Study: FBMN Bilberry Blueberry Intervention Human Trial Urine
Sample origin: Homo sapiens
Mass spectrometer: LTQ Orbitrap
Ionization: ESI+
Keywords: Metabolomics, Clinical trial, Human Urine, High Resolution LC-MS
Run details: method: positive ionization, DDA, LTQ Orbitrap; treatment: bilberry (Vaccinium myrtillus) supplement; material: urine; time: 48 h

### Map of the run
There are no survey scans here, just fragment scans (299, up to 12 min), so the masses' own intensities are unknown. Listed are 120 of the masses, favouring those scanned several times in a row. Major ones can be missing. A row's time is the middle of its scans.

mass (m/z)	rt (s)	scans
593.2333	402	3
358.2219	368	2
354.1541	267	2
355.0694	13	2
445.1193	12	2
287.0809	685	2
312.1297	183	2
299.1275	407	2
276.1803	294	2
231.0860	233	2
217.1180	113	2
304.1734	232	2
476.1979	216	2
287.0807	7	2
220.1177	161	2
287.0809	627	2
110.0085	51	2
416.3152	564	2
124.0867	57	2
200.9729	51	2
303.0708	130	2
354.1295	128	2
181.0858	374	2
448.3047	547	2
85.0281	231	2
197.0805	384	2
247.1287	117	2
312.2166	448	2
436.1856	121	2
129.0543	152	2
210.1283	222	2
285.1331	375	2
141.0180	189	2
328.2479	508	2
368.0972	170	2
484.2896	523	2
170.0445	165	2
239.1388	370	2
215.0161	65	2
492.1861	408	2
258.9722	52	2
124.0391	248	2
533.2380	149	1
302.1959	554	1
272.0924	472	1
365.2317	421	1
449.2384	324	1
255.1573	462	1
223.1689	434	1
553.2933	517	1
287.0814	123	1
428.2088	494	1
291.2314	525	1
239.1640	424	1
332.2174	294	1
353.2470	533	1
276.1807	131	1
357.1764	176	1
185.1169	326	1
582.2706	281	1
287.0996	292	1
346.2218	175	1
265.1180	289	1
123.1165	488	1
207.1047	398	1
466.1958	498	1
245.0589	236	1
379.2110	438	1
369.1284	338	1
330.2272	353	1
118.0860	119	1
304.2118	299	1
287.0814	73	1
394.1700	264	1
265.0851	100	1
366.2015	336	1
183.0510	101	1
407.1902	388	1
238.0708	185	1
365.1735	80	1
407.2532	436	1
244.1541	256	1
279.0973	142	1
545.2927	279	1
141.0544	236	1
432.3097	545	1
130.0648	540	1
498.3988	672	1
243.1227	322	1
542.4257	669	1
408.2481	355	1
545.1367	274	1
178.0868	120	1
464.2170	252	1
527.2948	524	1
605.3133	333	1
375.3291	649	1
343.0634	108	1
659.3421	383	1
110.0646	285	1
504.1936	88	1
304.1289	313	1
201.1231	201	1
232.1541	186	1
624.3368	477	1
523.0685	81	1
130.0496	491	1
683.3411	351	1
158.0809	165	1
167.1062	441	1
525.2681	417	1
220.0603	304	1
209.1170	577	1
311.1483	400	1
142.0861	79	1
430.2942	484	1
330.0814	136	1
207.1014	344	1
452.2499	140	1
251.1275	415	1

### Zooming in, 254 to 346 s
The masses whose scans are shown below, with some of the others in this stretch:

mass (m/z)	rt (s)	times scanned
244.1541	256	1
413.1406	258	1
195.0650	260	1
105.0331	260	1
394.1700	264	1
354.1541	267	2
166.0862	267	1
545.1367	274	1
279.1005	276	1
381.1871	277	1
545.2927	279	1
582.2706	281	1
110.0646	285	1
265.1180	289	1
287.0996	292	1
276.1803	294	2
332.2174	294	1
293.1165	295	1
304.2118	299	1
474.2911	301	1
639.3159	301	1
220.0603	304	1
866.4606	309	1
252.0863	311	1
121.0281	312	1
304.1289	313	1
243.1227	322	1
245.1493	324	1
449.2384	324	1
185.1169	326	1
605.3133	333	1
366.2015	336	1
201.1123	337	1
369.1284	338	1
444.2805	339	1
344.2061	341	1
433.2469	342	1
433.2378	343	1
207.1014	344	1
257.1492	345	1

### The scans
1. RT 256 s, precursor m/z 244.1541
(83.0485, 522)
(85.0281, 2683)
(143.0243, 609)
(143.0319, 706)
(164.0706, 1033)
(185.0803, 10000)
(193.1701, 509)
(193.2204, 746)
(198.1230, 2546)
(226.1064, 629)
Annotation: Ion formula C12H22NO4+; adduct and structure open.
Peaks: m/z 185.0803 C9H13O4+ (C3H9N lost) | m/z 164.0706 C9H10NO2+ | m/z 85.0281 C4H5O2+ | m/z 83.0485 C5H7O+

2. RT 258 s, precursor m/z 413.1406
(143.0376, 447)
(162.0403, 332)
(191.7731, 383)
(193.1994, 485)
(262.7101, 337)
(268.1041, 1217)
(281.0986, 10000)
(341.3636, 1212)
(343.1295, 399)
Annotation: [M+H]+ of C15H20N6O8; best candidate, uncertain: N6-Threonylcarbamoyladenosine, CC(O)C(NC(=O)Nc1ncnc2c1ncn2C1OC(CO)C(O)C1O)C(=O)O. Likely class: Purine nucleosides.
Ranked candidates for C15H20N6O8 [M+H]+: N6-Threonylcarbamoyladenosine, CC(O)C(NC(=O)Nc1ncnc2c1ncn2C1OC(CO)C(O)C1O)C(=O)O 0.50 | CC(O)C(NC(=O)Nc1ncnc2c1ncn2C1(CO)OCC(O)C1O)C(=O)O 0.07 | CC(O)C(NC(=O)Nc1ncnc2c1ncn2C1(O)COC(CO)C1O)C(=O)O 0.07 | not listed 0.36
Peaks: m/z 281.0986 C10H13N6O4+ | m/z 268.1041 C10H14N5O4+

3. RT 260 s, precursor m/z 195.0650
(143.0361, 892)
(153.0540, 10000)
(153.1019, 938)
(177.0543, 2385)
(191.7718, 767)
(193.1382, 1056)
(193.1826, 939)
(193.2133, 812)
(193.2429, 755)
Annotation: C10H11O4+; most likely C10H10O4 as [M+H]+. No structure assigned.
Ranked candidates for C10H10O4 [M+H]+: Vanillin acetate, COc1cc(C=O)ccc1OC(C)=O 0.34 | not listed 0.66
Peaks: m/z 177.0543 C10H9O3+ (H2O lost) | m/z 153.0540 C8H9O3+ (C2H2O lost)

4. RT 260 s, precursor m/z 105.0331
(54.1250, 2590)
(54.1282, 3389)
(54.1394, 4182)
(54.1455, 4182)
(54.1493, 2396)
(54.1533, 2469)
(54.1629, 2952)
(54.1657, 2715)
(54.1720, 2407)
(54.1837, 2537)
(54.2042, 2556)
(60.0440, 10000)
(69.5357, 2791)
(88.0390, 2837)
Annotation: Ion formula probably C7H5O+. Possibly formed in the source. Much of the strong signal is not assigned to this ion.

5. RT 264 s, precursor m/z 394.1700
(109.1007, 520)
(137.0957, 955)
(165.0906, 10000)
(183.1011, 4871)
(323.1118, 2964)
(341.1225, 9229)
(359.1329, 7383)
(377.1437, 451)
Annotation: C16H28NO10+; most likely C16H24O10 as [M+NH4]+. No structure assigned.
Peaks: m/z 377.1437 C16H25O10+ (NH3 lost) | m/z 359.1329 C16H23O9+ (H2O + NH3 lost) | m/z 341.1225 C16H21O8+ (2 H2O + NH3 lost) | m/z 323.1118 C16H19O7+ | m/z 183.1011 C10H15O3+ | m/z 165.0906 C10H13O2+ | m/z 137.0957 C9H13O+ | m/z 109.1007 C8H13+

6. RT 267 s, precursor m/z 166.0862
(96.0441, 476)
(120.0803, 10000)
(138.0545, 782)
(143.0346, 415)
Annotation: C9H12NO2+; most likely C9H11NO2 as [M+H]+. No structure assigned.
Ranked candidates for C9H11NO2 [M+H]+: Phenylalanine, NC(Cc1ccccc1)C(=O)O 0.34 | not listed 0.66
Peaks: m/z 138.0545 C7H8NO2+ (C2H4 lost) | m/z 120.0803 C8H10N+ (CH2O2 lost) | m/z 96.0441 C5H6NO+ (C4H6O lost)

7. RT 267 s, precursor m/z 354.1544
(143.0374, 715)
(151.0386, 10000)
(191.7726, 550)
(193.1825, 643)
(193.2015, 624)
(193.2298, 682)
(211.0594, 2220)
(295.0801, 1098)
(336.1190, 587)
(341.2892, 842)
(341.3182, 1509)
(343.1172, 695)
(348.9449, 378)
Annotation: Ion formula probably C17H24NO7+. A better scan would help confirm this.
Peaks: m/z 295.0801 C14H15O7+ (C3H9N lost) | m/z 211.0594 C10H11O5+ | m/z 151.0386 C8H7O3+

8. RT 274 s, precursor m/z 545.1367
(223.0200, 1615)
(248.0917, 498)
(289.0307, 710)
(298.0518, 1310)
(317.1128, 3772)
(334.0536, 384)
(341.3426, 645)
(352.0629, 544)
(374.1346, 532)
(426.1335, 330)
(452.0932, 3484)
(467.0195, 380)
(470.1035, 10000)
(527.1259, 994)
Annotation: C21H29N4O9S2+; most likely C21H28N4O9S2 as [M+H]+. No structure assigned.
Ranked candidates for C21H28N4O9S2 [M+H]+: NC(CSSCC(NC(=O)CCC(NC(=O)Cc1ccccc1)C(=O)O)C(=O)NCC(=O)O)C(=O)O (in silico) 0.17 | not listed 0.83
Peaks: m/z 527.1259 C21H27N4O8S2+ (H2O lost) | m/z 470.1035 C19H24N3O7S2+ (C2H5NO2 lost) | m/z 452.0932 C19H22N3O6S2+ (C2H7NO3 lost) | m/z 248.0917 C13H14NO4+

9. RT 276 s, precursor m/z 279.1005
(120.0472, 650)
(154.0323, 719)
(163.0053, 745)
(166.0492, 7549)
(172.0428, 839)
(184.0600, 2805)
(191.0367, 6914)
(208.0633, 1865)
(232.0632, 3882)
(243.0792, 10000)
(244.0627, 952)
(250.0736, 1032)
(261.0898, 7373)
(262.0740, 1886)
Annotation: C10H19N2O5S+; most likely C10H18N2O5S as [M+H]+. No structure assigned.
Peaks: m/z 262.0740 C10H16NO5S+ (NH3 lost) | m/z 261.0898 C10H17N2O4S+ (H2O lost) | m/z 250.0736 C9H16NO5S+ (CH3N lost) | m/z 244.0627 C10H14NO4S+ (H2O + NH3 lost) | m/z 243.0792 C10H15N2O3S+ (2 H2O lost) | m/z 232.0632 C9H14NO4S+ (CH5NO lost) | m/z 208.0633 C7H14NO4S+ (C3H5NO lost) | m/z 191.0367 C7H11O4S+ (C3H8N2O lost) | m/z 184.0600 C8H10NO4+ | m/z 172.0428 C7H10NO2S+ | m/z 166.0492 C8H8NO3+ | m/z 163.0053 C5H7O4S+ | m/z 154.0323 C7H8NOS+ | m/z 120.0472 C4H10NOS+

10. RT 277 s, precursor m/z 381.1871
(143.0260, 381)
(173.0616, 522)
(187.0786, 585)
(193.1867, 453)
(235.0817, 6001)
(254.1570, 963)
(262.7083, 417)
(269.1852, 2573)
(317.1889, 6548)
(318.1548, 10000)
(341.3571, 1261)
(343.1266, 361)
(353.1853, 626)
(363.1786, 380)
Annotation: Ranked ion formulas (unconfirmed): C16H33N2O4S2+ 0.27.

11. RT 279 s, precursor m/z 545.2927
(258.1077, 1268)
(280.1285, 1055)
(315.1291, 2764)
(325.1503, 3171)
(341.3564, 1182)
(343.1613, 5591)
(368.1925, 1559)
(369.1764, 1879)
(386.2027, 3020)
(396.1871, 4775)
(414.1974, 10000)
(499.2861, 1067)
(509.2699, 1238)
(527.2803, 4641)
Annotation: Mass differences fit H2O to 527.2803, 2 H2O to 509.2699, CH2O2 to 499.2861.

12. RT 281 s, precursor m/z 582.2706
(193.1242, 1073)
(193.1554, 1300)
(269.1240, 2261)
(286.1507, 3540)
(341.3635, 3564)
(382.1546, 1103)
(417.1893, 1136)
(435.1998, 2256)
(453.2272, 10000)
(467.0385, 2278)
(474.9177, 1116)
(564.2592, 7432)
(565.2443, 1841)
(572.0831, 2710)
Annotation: Mass differences fit NH3 to 565.2443, H2O to 564.2592, C5H7NO3 to 453.2272.

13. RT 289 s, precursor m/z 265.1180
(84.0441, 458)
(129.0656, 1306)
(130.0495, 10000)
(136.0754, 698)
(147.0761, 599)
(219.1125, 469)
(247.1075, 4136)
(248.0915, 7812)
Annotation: Neutral formula C13H16N2O4 ([M+H]+); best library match Phenylacetylglutamine, SMILES NC(=O)CCC(NC(=O)Cc1ccccc1)C(=O)O.
Peaks: m/z 248.0915 C13H14NO4+ (NH3 lost) | m/z 247.1075 C13H15N2O3+ (H2O lost) | m/z 147.0761 C5H11N2O3+ (piece *NC(CCC(N)=O)C(=O)O) | m/z 136.0754 C8H10NO+ (piece *NC(=O)Cc1ccccc1) | m/z 130.0495 C5H8NO3+ (piece *C(CCC(N)=O)C(=O)O) | m/z 129.0656 C5H9N2O2+ | m/z 84.0441 C4H6NO+

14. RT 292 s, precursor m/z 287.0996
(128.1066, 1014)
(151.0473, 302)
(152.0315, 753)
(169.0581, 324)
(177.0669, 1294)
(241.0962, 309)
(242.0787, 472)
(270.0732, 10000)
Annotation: Elutes with scan 13, and together they fit one molecule, C13H16N2O4, as [M+H]+ there and [M+Na]+ here. Phenylacetylglutamine, NC(=O)CCC(NC(=O)Cc1ccccc1)C(=O)O; C13H16N2O4, [M+Na]+. No standard was run. Likely class: Carboxylic acids and derivatives.
Ranked candidates for C13H16N2O4 [M+Na]+: Phenylacetylglutamine, NC(=O)CCC(NC(=O)Cc1ccccc1)C(=O)O 0.95 | not listed 0.05
Peaks: m/z 270.0732 C13H13NNaO4+ (NH3 lost) | m/z 242.0787 C12H13NNaO3+ (CH3NO lost) | m/z 152.0315 C5H7NNaO3+ | m/z 128.1066 C7H14NO+

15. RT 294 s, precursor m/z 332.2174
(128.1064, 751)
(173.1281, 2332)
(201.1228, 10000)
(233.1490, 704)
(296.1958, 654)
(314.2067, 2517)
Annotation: C15H30N3O5+; most likely C15H29N3O5 as [M+H]+. No structure assigned.
Peaks: m/z 314.2067 C15H28N3O4+ (H2O lost) | m/z 296.1958 C15H26N3O3+ (2 H2O lost) | m/z 233.1490 C10H21N2O4+ (C5H9NO lost) | m/z 201.1228 C9H17N2O3+ | m/z 173.1281 C8H17N2O2+ | m/z 128.1064 C7H14NO+

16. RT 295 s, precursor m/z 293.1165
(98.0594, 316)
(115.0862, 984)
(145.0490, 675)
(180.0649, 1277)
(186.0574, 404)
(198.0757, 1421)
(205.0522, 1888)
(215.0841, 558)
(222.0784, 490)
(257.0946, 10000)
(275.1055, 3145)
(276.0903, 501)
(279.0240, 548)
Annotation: C19H17O3+; most likely C19H16O3 as [M+H]+. No structure assigned. A better scan would help confirm this.
Ranked candidates for C19H16O3 [M+H]+: Cc1cc2ccccc2c2ccc3c(c12)C1OC1C(O)C3O 0.14 | Cc1cc2c3c(ccc2c2ccccc12)C(O)C(O)C1OC31 0.09 | Cc1c2ccccc2cc2c3c(ccc12)C(O)C(O)C1OC31 0.04 | Cc1cc2c(c3ccc4ccccc4c13)C1OC1C(O)C2O 0.03 | not listed 0.70
Peaks: m/z 275.1055 C19H15O2+ (H2O lost) | m/z 257.0946 C19H13O+ (2 H2O lost) | m/z 215.0841 C17H11+ (C2H6O3 lost)

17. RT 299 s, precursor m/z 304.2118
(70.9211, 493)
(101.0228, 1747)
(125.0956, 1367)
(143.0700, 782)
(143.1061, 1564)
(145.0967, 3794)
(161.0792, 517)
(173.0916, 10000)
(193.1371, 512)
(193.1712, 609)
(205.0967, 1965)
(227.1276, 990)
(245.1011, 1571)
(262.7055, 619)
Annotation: Unknown.

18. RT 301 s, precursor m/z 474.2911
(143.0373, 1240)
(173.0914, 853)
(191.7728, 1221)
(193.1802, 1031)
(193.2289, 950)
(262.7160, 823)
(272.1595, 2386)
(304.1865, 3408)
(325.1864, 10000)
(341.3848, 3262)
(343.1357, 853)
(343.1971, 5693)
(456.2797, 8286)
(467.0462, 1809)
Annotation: C21H40N5O7+; most likely C21H39N5O7 as [M+H]+. No structure assigned.
Peaks: m/z 456.2797 C21H38N5O6+ (H2O lost) | m/z 343.1971 C15H27N4O5+ | m/z 325.1864 C15H25N4O4+ | m/z 304.1865 C13H26N3O5+ | m/z 272.1595 C12H22N3O4+ | m/z 173.0914 C7H13N2O3+

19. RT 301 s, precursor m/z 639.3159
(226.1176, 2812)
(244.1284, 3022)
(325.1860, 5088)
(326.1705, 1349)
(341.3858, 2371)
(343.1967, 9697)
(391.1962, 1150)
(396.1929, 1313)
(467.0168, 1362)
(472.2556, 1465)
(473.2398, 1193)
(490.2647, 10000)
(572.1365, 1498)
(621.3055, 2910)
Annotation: C29H47N6O8S+; most likely C29H46N6O8S as [M+H]+. No structure assigned.
Ranked candidates for C29H46N6O8S [M+H]+: CCC(C)C(NC(=O)C(CCC(N)=O)NC(=O)C(N)C(C)O)C(=O)NC(CCSC)C(=O)NC(Cc1ccccc1)C(=O)O 0.32 | not listed 0.68
Peaks: m/z 621.3055 C29H45N6O7S+ (H2O lost) | m/z 490.2647 C24H36N5O6+ | m/z 343.1967 C15H27N4O5+ | m/z 326.1705 C15H24N3O5+ | m/z 244.1284 C10H18N3O4+ | m/z 226.1176 C10H16N3O3+

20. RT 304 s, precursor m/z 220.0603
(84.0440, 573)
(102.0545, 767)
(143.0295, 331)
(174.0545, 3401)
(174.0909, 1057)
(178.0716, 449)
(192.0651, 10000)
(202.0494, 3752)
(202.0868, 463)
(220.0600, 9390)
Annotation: C11H10NO4+; most likely C11H9NO4 as [M+H]+. No structure assigned. Likely class: Quinolines and derivatives.
Ranked candidates for C11H9NO4 [M+H]+: 4-hydroxy-8-methoxyquinoline-2-carboxylic acid, COc1cccc2c(O)cc(C(=O)O)nc12 0.35 | 6-Methoxykynurenic acid, COc1ccc2[nH]c(C(=O)O)cc(=O)c2c1 0.06 | 7-Methoxy-4-oxo-1,4-dihydroquinoline-2-carboxylic acid, COc1ccc2c(=O)cc(C(=O)O)[nH]c2c1 0.05 | COc1cc(C(=O)O)nc2c(O)cccc12 0.03 | not listed 0.51
Peaks: m/z 220.0600 C11H10NO4+ precursor | m/z 202.0494 C11H8NO3+ (H2O lost) | m/z 192.0651 C10H10NO3+ (CO lost) | m/z 174.0545 C10H8NO2+ (CH2O2 lost) | m/z 84.0440 C4H6NO+

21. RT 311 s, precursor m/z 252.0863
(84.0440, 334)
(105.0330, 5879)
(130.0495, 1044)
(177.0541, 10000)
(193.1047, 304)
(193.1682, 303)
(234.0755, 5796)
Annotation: [M+H]+ of C12H13NO5; a weak lead is 2-(phenylcarbonylamino)pentanedioic acid, O=C(O)CCC(NC(=O)c1ccccc1)C(=O)O or something close to it. Likely class: Carboxylic acids and derivatives.
Ranked candidates for C12H13NO5 [M+H]+: 2-(phenylcarbonylamino)pentanedioic acid, O=C(O)CCC(NC(=O)c1ccccc1)C(=O)O 0.32 | not listed 0.68
Peaks: m/z 234.0755 C12H12NO4+ (H2O lost) | m/z 177.0541 C10H9O3+ (C2H5NO2 lost) | m/z 130.0495 C5H8NO3+ | m/z 105.0330 C7H5O+

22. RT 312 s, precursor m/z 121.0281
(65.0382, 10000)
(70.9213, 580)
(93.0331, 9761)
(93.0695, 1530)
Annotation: Ion formula C7H5O2+; adduct and structure open.
Ranked candidates for C7H4O2 [M+H]+: cyclopenta[b]furan-4-one, O=C1C=Cc2occc21 0.15 | O=C1C=Cc2cocc21 (in silico) 0.03 | not listed 0.82
Peaks: m/z 93.0331 C6H5O+ (CO lost) | m/z 65.0382 C5H5+ (C2O2 lost)

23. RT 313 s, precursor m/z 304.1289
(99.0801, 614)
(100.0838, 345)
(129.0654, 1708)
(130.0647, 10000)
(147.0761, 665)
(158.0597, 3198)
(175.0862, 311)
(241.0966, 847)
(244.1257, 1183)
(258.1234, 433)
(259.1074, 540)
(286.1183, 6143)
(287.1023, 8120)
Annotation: C15H18N3O4+; most likely C15H17N3O4 as [M+H]+. No structure assigned. Likely class: Carboxylic acids and derivatives.
Ranked candidates for C15H17N3O4 [M+H]+: indol-3-ylacetylglutamine, NC(=O)CCC(NC(=O)Cc1c[nH]c2ccccc12)C(=O)O 0.38 | NC(=O)CCC(NC(=O)Cc1cc2ccccc2[nH]1)C(=O)O 0.04 | not listed 0.58
Peaks: m/z 287.1023 C15H15N2O4+ (NH3 lost) | m/z 286.1183 C15H16N3O3+ (H2O lost) | m/z 259.1074 C14H15N2O3+ (CH3NO lost) | m/z 258.1234 C14H16N3O2+ (CH2O2 lost) | m/z 241.0966 C14H13N2O2+ (CH5NO2 lost) | m/z 158.0597 C10H8NO+ | m/z 147.0761 C5H11N2O3+ | m/z 130.0647 C9H8N+ | m/z 129.0654 C5H9N2O2+ | m/z 99.0801 C6H11O+

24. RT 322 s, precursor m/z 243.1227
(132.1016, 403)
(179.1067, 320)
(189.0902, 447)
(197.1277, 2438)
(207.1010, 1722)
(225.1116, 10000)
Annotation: C12H19O5+; most likely C12H18O5 as [M+H]+. No structure assigned.
Peaks: m/z 225.1116 C12H17O4+ (H2O lost) | m/z 207.1010 C12H15O3+ (2 H2O lost) | m/z 189.0902 C12H13O2+ (3 H2O lost)

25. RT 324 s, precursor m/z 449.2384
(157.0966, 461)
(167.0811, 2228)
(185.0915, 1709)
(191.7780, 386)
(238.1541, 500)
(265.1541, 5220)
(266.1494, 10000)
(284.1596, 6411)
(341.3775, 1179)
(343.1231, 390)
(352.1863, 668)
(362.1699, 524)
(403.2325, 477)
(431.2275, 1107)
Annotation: C22H33N4O6+; most likely C22H32N4O6 as [M+H]+. No structure assigned. Likely class: Polypeptides.
Ranked candidates for C22H32N4O6 [M+H]+: CC(C)C(NC(=O)C(CO)NC(=O)C1CCCN1)C(=O)NC(Cc1ccccc1)C(=O)O (in silico) 0.23 | not listed 0.77
Peaks: m/z 431.2275 C22H31N4O5+ (H2O lost) | m/z 403.2325 C21H31N4O4+ (CH2O2 lost) | m/z 362.1699 C18H24N3O5+ (C4H9NO lost) | m/z 352.1863 C17H26N3O5+ (C5H7NO lost) | m/z 284.1596 C13H22N3O4+ | m/z 266.1494 C13H20N3O3+ | m/z 265.1541 C14H21N2O3+ | m/z 238.1541 C12H20N3O2+ | m/z 185.0915 C8H13N2O3+ | m/z 167.0811 C8H11N2O2+ | m/z 157.0966 C7H13N2O2+

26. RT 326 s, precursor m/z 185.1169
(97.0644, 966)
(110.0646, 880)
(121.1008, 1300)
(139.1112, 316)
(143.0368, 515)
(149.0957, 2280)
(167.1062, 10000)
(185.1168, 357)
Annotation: Ion formula C10H17O3+; adduct and structure open.
Peaks: m/z 185.1168 C10H17O3+ precursor | m/z 167.1062 C10H15O2+ (H2O lost) | m/z 149.0957 C10H13O+ (2 H2O lost) | m/z 121.1008 C9H13+ (CH2O2 + H2O lost) | m/z 97.0644 C6H9O+ (C4H8O2 lost)

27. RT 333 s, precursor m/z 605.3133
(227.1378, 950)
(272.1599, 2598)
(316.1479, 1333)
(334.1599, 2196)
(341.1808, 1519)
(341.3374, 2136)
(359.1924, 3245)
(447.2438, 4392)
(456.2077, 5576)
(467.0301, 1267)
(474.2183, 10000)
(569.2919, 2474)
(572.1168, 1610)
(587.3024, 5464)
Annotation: Mass differences fit H2O to 587.3024, 2 H2O to 569.2919.

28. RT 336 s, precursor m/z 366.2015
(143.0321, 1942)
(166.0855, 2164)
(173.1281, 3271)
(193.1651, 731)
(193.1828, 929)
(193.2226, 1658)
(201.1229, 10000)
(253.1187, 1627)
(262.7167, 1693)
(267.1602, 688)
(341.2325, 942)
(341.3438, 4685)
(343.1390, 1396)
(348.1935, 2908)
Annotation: C18H28N3O5+; most likely C18H27N3O5 as [M+H]+. No structure assigned.
Ranked candidates for C18H27N3O5 [M+H]+: Ser-Leu-Phe, CC(C)CC(NC(=O)C(N)CO)C(=O)NC(Cc1ccccc1)C(=O)O 0.28 | Ser-Ile-Phe, CCC(C)C(NC(=O)C(N)CO)C(=O)NC(Cc1ccccc1)C(=O)O 0.12 | Leu-Ser-Phe, CC(C)CC(N)C(=O)NC(CO)C(=O)NC(Cc1ccccc1)C(=O)O 0.07 | Thr-Val-Phe, CC(C)C(NC(=O)C(N)C(C)O)C(=O)NC(Cc1ccccc1)C(=O)O 0.06 | Val-Thr-Phe, CC(C)C(N)C(=O)NC(C(=O)NC(Cc1ccccc1)C(=O)O)C(C)O 0.05 | not listed 0.42
Peaks: m/z 253.1187 C12H17N2O4+ | m/z 201.1229 C9H17N2O3+ | m/z 173.1281 C8H17N2O2+ | m/z 166.0855 C9H12NO2+ | m/z 143.0321 C4H5N3O3+•

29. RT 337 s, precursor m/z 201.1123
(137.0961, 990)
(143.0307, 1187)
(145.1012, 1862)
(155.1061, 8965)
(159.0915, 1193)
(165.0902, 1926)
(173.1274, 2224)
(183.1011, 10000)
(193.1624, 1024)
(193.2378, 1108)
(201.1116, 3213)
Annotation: Ion formula C10H17O4+; adduct and structure open.
Peaks: m/z 201.1116 C10H17O4+ precursor | m/z 183.1011 C10H15O3+ (H2O lost) | m/z 165.0902 C10H13O2+ (2 H2O lost) | m/z 155.1061 C9H15O2+ (CH2O2 lost) | m/z 137.0961 C9H13O+ (CH2O2 + H2O lost)

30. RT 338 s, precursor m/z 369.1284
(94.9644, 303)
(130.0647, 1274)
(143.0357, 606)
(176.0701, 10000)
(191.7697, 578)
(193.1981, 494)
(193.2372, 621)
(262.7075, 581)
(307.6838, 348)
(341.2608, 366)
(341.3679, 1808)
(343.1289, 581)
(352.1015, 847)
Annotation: Ion formula probably C16H21N2O8+. A better scan would help confirm this.
Ranked candidates for C16H17NO8 [M+NH4]+: Indolylacetylglucuronide, O=C(Cc1c[nH]c2ccccc12)OC1OC(C(=O)O)C(O)C(O)C1O 0.14 | O=C(O)Cc1cn(C2OC(C(=O)O)C(O)C(O)C2O)c2ccccc12 (in silico) 0.04 | not listed 0.82
Peaks: m/z 352.1015 C16H18NO8+ (NH3 lost) | m/z 176.0701 C10H10NO2+ | m/z 130.0647 C9H8N+

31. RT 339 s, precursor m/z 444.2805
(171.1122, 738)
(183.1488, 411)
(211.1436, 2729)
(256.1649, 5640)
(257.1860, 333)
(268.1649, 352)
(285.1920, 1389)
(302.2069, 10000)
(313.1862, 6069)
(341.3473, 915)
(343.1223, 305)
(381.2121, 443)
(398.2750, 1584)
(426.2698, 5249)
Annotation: C20H38N5O6+; most likely C20H37N5O6 as [M+H]+. No structure assigned.
Peaks: m/z 426.2698 C20H36N5O5+ (H2O lost) | m/z 398.2750 C19H36N5O4+ (CH2O2 lost) | m/z 381.2121 C18H29N4O5+ | m/z 313.1862 C14H25N4O4+ | m/z 302.2069 C14H28N3O4+ | m/z 285.1920 C13H25N4O3+ | m/z 256.1649 C12H22N3O3+ | m/z 211.1436 C11H19N2O2+ | m/z 183.1488 C10H19N2O+ | m/z 171.1122 C8H15N2O2+

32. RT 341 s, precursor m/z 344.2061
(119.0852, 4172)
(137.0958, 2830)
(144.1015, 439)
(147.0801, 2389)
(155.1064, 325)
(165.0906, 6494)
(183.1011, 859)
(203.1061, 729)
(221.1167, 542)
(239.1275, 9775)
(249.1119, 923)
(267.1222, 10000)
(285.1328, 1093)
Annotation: Ion formula C17H30NO6+; adduct and structure open.
Peaks: m/z 285.1328 C14H21O6+ (C3H9N lost) | m/z 267.1222 C14H19O5+ | m/z 249.1119 C14H17O4+ | m/z 239.1275 C13H19O4+ | m/z 183.1011 C10H15O3+ | m/z 165.0906 C10H13O2+ | m/z 147.0801 C10H11O+ | m/z 137.0958 C9H13O+ | m/z 119.0852 C9H11+

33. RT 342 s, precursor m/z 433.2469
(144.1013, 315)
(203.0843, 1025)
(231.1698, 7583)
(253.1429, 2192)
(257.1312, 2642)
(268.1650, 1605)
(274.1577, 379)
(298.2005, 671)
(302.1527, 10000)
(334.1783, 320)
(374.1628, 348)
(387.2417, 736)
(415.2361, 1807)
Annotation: Mass differences fit H2O to 415.2361. Ranked ion formulas (unconfirmed): C27H33N2O3+ 0.47.

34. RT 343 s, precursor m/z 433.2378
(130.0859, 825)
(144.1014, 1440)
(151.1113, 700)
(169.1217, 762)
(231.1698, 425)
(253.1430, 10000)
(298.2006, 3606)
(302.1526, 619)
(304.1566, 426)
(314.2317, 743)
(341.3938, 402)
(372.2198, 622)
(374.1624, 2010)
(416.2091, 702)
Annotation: Ion formula probably C20H37N2O6S+. A better scan would help confirm this.
Peaks: m/z 416.2091 C20H34NO6S+ (NH3 lost) | m/z 374.1624 C17H28NO6S+ (C3H9N lost) | m/z 372.2198 C19H34NO4S+ (CH3NO2 lost) | m/z 314.2317 C17H32NO4+ | m/z 304.1566 C14H26NO4S+ | m/z 298.2006 C16H28NO4+ | m/z 253.1430 C14H21O4+ | m/z 231.1698 C11H23N2O3+ | m/z 169.1217 C10H17O2+ | m/z 151.1113 C10H15O+ | m/z 144.1014 C7H14NO2+ | m/z 130.0859 C6H12NO2+

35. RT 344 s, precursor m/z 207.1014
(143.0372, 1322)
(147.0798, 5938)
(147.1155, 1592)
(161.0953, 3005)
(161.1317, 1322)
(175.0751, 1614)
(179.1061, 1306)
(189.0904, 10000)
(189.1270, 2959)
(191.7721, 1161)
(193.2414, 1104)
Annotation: Ion formula C12H15O3+; adduct and structure open.
Ranked candidates for C12H14O3 [M+H]+: 2-methoxy-8a-methyl-5,8-dihydro-4aH-naphthalene-1,4-dione, COC1=CC(=O)C2CC=CCC2(C)C1=O 0.20 | not listed 0.80
Peaks: m/z 189.0904 C12H13O2+ (H2O lost) | m/z 179.1061 C11H15O2+ (CO lost) | m/z 175.0751 C11H11O2+ (CH4O lost) | m/z 161.0953 C11H13O+ (CH2O2 lost) | m/z 147.0798 C10H11O+ (C2H4O2 lost)

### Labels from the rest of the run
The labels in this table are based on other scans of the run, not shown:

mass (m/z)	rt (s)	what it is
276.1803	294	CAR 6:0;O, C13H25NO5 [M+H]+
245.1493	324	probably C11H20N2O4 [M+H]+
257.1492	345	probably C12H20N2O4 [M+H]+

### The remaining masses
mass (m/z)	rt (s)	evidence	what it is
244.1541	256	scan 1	C12H22NO4+
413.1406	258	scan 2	tentatively N6-Threonylcarbamoyladenosine, C15H20N6O8 [M+H]+
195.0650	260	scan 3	probably C10H10O4 [M+H]+
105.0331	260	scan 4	tentatively C7H5O+ (the spectrum may be mixed)
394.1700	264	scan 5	probably C16H24O10 [M+NH4]+
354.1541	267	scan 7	tentatively C17H24NO7+
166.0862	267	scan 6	probably C9H11NO2 [M+H]+
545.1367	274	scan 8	probably C21H28N4O9S2 [M+H]+
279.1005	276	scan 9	probably C10H18N2O5S [M+H]+
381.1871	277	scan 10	no label
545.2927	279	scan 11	no label
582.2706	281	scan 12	no label
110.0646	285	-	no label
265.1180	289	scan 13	putatively Phenylacetylglutamine, C13H16N2O4 [M+H]+
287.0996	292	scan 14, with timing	probably [M+Na]+ of the molecule that gives 265.1180 (putatively Phenylacetylglutamine)
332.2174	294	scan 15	probably C15H29N3O5 [M+H]+
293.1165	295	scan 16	probably C19H16O3 [M+H]+
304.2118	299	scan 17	no label
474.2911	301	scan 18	probably C21H39N5O7 [M+H]+
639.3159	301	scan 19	probably C29H46N6O8S [M+H]+
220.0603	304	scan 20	probably C11H9NO4 [M+H]+
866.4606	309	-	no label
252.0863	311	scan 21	tentatively 2-(phenylcarbonylamino)pentanedioic acid or an isomer, C12H13NO5 [M+H]+
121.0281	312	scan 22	C7H5O2+
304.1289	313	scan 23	probably C15H17N3O4 [M+H]+
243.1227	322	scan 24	probably C12H18O5 [M+H]+
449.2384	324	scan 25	probably C22H32N4O6 [M+H]+
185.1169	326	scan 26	C10H17O3+
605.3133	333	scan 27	no label
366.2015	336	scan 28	probably C18H27N3O5 [M+H]+
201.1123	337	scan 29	C10H17O4+
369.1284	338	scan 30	tentatively C16H21N2O8+
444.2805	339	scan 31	probably C20H37N5O6 [M+H]+
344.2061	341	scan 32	C17H30NO6+
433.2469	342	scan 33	no label
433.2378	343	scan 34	tentatively C20H37N2O6S+
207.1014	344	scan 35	C12H15O3+

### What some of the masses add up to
- At 289 s, 2 masses probably come from one molecule, putatively Phenylacetylglutamine (C13H16N2O4): 265.1180 [M+H]+ and 287.0996 [M+Na]+.